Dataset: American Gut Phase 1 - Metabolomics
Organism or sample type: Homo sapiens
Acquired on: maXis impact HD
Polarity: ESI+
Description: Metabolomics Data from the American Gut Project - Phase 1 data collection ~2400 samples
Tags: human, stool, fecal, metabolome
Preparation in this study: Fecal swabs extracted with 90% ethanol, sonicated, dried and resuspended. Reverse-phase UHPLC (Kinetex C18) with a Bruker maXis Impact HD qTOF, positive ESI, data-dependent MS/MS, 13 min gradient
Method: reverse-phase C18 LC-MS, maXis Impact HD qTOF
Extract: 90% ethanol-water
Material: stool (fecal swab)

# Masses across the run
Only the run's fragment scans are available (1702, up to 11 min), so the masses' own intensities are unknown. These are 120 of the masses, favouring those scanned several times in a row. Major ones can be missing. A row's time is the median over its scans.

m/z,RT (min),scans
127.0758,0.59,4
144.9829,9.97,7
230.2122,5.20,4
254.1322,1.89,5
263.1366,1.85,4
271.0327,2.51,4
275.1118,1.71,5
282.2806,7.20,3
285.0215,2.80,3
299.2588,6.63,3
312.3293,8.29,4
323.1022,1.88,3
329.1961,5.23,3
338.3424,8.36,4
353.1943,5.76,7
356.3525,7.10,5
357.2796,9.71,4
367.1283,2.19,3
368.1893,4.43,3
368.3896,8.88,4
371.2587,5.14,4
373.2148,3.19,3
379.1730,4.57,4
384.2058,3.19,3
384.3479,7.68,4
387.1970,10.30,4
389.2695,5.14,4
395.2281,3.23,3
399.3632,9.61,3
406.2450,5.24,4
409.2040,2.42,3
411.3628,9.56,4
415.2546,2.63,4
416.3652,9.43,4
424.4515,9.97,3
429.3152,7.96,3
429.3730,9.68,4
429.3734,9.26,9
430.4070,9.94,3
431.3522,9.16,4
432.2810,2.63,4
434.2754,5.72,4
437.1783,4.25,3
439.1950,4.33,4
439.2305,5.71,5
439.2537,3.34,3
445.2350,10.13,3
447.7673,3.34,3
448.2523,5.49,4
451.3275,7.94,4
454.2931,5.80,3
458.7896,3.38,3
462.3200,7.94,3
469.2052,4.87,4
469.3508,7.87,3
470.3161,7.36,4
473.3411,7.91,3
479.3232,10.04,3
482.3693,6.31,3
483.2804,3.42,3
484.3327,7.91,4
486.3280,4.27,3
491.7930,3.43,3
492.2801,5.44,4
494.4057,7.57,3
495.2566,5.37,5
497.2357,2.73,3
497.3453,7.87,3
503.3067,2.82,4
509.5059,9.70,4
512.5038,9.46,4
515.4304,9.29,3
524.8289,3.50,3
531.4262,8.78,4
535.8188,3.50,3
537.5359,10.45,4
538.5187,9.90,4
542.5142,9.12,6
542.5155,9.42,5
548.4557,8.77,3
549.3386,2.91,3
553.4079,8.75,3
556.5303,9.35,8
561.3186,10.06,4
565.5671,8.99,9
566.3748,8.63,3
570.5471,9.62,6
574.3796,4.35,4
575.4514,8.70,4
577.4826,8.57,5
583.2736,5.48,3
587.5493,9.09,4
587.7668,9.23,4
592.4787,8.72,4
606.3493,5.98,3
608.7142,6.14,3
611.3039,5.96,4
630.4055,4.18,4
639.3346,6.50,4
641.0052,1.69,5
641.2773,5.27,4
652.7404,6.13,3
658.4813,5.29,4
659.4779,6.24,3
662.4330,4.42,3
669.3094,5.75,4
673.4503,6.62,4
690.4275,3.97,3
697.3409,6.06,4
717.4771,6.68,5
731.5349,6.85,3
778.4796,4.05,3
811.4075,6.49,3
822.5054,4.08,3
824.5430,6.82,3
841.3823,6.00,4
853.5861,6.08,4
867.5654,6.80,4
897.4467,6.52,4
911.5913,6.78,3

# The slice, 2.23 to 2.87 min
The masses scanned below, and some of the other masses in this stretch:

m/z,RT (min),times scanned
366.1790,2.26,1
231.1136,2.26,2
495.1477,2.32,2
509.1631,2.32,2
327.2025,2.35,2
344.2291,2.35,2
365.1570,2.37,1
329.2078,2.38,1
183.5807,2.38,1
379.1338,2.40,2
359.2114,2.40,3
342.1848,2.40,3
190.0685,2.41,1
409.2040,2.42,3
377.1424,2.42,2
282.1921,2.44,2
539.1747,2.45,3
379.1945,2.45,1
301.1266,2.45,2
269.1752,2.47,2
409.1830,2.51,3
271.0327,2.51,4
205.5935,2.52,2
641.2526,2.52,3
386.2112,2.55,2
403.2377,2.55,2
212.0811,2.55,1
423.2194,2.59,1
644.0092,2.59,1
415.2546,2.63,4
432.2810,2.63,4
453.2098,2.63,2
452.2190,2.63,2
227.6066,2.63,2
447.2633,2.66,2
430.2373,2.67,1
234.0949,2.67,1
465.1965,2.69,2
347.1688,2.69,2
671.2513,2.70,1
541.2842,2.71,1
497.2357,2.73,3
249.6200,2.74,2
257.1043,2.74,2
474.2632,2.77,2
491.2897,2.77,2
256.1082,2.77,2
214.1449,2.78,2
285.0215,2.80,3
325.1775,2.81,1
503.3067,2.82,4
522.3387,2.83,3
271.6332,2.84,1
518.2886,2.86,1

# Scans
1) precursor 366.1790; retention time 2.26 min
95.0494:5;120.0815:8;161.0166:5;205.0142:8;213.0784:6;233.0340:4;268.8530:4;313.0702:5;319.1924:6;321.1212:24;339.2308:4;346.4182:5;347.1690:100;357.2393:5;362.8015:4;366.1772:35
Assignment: Precursor loses C2H7N to 321.1212. Small ions: 120.0815 C8H10N+.

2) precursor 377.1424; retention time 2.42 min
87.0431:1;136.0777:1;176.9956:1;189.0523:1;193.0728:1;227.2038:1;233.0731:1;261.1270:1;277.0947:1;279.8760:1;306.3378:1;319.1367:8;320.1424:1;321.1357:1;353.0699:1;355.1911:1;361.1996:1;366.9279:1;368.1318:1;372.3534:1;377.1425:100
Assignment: Ion formula probably C14H26NaO10+. This scan alone may not settle the call. Confidence 0.90.

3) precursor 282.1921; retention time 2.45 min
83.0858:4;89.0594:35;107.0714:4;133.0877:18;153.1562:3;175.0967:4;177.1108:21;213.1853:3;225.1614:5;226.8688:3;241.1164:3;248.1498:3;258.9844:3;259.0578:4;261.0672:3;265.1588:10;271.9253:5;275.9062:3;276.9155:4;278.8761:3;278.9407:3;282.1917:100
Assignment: Ion formula C12H28NO6+; adduct and structure open. This scan alone may not settle the call. Confidence 0.95.

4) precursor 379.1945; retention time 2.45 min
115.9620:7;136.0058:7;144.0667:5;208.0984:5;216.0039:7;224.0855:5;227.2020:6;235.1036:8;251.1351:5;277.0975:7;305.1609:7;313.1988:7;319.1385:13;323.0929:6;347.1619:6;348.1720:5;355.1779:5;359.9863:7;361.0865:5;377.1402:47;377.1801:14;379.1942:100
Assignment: Ion formula probably C15H32NaO9+. This ion alone may not settle the call.

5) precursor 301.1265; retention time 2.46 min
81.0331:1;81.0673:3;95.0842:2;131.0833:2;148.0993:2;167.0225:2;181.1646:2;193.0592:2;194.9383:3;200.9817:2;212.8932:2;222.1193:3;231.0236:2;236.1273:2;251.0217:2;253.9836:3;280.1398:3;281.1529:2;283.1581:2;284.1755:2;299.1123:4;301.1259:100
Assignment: Ion formula probably C12H22NaO7+. This ion alone may not settle the call.

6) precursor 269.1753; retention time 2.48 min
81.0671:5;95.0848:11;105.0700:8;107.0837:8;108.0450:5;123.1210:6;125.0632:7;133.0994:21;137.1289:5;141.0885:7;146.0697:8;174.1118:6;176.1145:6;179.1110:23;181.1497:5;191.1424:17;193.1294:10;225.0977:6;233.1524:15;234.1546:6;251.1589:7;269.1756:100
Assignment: Assigned ions: 233.1524 C15H21O2+, 191.1424 C13H19O+, 105.0700 C8H9+, 95.0848 C7H11+. Ion formula probably C15H25O4+.

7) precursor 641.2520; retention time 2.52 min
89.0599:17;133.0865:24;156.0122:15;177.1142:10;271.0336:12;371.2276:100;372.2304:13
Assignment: Small ions: 89.0599 C4H9O2+.

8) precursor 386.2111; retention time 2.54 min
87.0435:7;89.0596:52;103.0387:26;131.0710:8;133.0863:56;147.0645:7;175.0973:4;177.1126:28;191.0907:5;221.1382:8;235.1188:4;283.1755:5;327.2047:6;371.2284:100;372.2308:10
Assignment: Probably not a sample metabolite as such: magnesium adduct ion, MgC13H34N2O9+. Confidence 0.74.

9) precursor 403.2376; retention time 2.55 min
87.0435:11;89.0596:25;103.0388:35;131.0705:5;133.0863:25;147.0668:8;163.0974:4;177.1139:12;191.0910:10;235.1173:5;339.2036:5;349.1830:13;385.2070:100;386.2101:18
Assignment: Probably not a sample metabolite as such: magnesium adduct ion, MgC14H36N4O6Na+. Confidence 0.73.

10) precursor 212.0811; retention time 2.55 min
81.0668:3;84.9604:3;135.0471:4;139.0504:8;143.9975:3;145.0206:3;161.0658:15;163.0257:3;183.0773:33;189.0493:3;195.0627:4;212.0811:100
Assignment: Ion formula probably C12H10N3O+. This scan alone may not settle the call.

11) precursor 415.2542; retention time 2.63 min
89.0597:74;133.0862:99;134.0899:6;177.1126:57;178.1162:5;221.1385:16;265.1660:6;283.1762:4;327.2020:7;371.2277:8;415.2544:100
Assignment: Neutral losses: C4H8O2 (C4H8O2) to 327.2020. Putatively Nonaethylene glycol (C18H38O10, [M+H]+): OCCOCCOCCOCCOCCOCCOCCOCCOCCO. Belongs to Organic oxygen compounds > Organooxygen compounds.

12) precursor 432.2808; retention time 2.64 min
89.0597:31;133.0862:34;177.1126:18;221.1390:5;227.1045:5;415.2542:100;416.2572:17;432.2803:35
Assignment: Comes out with scan 11, and together they fit one molecule, C18H38O10, as [M+H]+ there and [M+NH4]+ here. Assigned ions: 415.2542 C18H39O10+, 177.1126 C8H17O4+, 89.0597 C4H9O2+. [M+NH4]+ of C18H38O10, probably Nonaethylene glycol, OCCOCCOCCOCCOCCOCCOCCOCCOCCO. Confidence 0.87. Class: Organooxygen compounds.
Chance of each structure for C18H38O10 [M+NH4]+: Nonaethylene glycol, OCCOCCOCCOCCOCCOCCOCCOCCOCCO, p=87%; something else, p=13%

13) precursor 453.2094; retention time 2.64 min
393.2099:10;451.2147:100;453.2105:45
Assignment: Appears at about the same time as scan 11, and the two masses fit one molecule, C18H38O10, as [M+H]+ there and [M+K]+ here. So this ion is probably C18H38KO10+.

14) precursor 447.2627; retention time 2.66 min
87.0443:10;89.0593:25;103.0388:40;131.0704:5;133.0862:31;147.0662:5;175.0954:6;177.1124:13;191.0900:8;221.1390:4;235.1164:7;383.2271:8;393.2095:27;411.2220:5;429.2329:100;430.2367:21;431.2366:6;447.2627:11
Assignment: Small ions: 103.0388 C4H7O3+, 89.0593 C4H9O2+, 87.0443 C4H7O2+.

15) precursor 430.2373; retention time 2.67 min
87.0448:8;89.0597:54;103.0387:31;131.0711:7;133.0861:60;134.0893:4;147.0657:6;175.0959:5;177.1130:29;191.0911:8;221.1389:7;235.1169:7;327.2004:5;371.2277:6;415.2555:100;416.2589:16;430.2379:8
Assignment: Small ions: 103.0387 C4H7O3+, 89.0597 C4H9O2+, 87.0448 C4H7O2+.

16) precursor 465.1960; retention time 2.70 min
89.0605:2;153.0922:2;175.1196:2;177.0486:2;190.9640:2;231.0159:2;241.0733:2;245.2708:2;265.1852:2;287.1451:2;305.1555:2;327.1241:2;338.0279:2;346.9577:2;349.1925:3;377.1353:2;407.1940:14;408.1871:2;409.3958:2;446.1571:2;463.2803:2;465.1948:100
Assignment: Ion formula probably C18H34NaO12+. This scan alone may not settle the call.

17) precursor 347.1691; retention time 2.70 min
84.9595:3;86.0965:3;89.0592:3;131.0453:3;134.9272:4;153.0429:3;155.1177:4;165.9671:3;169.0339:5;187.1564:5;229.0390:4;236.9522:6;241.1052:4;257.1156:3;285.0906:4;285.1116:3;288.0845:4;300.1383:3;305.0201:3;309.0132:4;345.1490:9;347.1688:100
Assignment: Small ions: 89.0592 C4H9O2+, 86.0965 C5H12N+.

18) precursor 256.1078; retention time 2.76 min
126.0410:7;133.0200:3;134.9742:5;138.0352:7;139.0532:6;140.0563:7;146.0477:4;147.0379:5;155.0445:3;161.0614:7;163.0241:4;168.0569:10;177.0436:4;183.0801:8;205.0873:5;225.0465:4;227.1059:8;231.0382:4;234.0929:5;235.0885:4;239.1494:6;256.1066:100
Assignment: Candidate ion formulas, none certain: C14H14N3O2+, score 0.20.

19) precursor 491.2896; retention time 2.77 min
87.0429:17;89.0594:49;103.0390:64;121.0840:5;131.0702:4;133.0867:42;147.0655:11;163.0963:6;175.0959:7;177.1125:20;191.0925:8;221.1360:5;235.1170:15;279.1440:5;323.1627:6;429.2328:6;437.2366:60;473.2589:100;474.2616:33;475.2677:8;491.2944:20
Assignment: Ion formula probably C28H44O5P+. This spectrum alone may not be enough to confirm it.

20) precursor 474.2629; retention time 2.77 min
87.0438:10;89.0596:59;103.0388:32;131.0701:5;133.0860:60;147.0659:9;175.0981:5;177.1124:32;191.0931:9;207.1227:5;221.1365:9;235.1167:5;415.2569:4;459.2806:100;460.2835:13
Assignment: Small ions: 103.0388 C4H7O3+, 89.0596 C4H9O2+, 87.0438 C4H7O2+.

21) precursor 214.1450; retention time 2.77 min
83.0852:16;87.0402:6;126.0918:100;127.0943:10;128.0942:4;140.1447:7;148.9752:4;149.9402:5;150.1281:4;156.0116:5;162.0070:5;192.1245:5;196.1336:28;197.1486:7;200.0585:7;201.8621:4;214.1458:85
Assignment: Candidate ion formulas, none certain: C11H20NO3+, score 0.70. Precursor loses H2O to 196.1336. Small ions: 126.0918 C7H12NO+, 83.0852 C6H11+.

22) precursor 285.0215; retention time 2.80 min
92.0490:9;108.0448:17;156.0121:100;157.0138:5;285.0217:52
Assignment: Peaks explained: 108.0448 C6H6NO+, 92.0490 C6H6N+. Sulfachloropyridazine, Nc1ccc(S(=O)(=O)Nc2ccc(Cl)nn2)cc1; C10H9ClN4O2S, [M+H]+. No standard was run.

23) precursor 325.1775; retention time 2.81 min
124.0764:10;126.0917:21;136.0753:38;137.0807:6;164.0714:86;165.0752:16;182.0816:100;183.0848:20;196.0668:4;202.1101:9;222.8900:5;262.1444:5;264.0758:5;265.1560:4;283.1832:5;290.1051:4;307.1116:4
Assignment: Small ions: 126.0917 C7H12NO+, 124.0764 C7H10NO+.

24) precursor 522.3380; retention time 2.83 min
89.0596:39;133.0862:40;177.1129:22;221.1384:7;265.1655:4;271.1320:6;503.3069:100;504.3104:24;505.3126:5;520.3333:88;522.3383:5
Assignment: Small ions: 89.0596 C4H9O2+.

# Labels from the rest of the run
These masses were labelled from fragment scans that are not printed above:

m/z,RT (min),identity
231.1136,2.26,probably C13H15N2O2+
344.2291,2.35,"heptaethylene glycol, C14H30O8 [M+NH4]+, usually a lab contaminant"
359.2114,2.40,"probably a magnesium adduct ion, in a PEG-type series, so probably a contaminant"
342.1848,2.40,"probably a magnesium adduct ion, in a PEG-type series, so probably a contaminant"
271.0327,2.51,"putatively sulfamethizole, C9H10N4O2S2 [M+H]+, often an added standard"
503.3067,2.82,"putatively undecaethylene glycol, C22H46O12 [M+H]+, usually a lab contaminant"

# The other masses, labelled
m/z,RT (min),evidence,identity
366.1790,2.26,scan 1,not assigned
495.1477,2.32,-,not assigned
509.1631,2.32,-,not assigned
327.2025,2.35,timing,"probably [M+H]+ of the molecule that gives 344.2291 (heptaethylene glycol), usually a lab contaminant"
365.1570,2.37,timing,"probably [M+K]+ of the molecule that gives 344.2291 (heptaethylene glycol), usually a lab contaminant"
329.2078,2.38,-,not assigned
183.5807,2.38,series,"probably a PEG-type polymer or detergent, one of a series with steps of C2H4O"
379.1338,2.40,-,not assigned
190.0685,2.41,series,"probably a PEG-type polymer or detergent, one of a series with steps of C2H4O"
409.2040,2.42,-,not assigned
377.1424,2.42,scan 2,tentatively C14H26NaO10+
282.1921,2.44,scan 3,probably C12H28NO6+
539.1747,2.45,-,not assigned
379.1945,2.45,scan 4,tentatively C15H32NaO9+
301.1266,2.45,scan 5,tentatively C12H22NaO7+
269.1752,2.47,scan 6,tentatively C15H25O4+
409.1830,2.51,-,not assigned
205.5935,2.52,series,"probably a PEG-type polymer or detergent, one of a series with steps of C2H4O"
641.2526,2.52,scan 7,not assigned
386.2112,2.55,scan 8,"probably a magnesium adduct ion, in a PEG-type series, so probably a contaminant"
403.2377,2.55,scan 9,"probably a magnesium adduct ion, in a PEG-type series, so probably a contaminant"
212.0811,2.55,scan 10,tentatively C12H10N3O+
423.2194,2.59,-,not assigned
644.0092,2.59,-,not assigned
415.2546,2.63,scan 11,"putatively Nonaethylene glycol, C18H38O10 [M+H]+, usually a lab contaminant"
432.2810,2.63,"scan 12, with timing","probably [M+NH4]+ of the molecule that gives 415.2546 (putatively Nonaethylene glycol), usually a lab contaminant"
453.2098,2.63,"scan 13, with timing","probably [M+K]+ of the molecule that gives 415.2546 (putatively Nonaethylene glycol), usually a lab contaminant"
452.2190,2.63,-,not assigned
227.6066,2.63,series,"probably a PEG-type polymer or detergent, one of a series with steps of C2H4O"
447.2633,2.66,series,"probably a PEG-type polymer or detergent, one of a series with steps of C2H4O"
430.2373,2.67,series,"probably a PEG-type polymer or detergent, one of a series with steps of C2H4O"
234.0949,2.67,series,"probably a PEG-type polymer or detergent, one of a series with steps of C2H4O"
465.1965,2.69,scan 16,tentatively C18H34NaO12+
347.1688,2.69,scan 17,not assigned
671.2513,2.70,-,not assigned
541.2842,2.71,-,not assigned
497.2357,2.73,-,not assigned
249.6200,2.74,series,"probably a PEG-type polymer or detergent, one of a series with steps of C2H4O"
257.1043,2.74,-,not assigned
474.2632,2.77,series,"probably a PEG-type polymer or detergent, one of a series with steps of C2H4O"
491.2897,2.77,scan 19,"tentatively C28H44O5P+, in a PEG-type series, so probably a contaminant"
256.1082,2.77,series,"probably a PEG-type polymer or detergent, one of a series with steps of C2H4O"
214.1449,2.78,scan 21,not assigned
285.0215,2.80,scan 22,"likely Sulfachloropyridazine, C10H9ClN4O2S [M+H]+, often an added standard"
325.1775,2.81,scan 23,not assigned
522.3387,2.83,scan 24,not assigned
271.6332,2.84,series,"probably a PEG-type polymer or detergent, one of a series with steps of C2H4O"
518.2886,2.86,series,"probably a PEG-type polymer or detergent, one of a series with steps of C2H4O"

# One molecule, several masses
- At 2.35 min, 3 masses probably come from one molecule, heptaethylene glycol (C14H30O8), usually a lab contaminant: 344.2291 [M+NH4]+, 327.2025 [M+H]+ and 365.1570 [M+K]+.
- At 2.63 min, 3 masses probably come from one molecule, putatively Nonaethylene glycol (C18H38O10), usually a lab contaminant: 415.2546 [M+H]+, 432.2810 [M+NH4]+ and 453.2098 [M+K]+.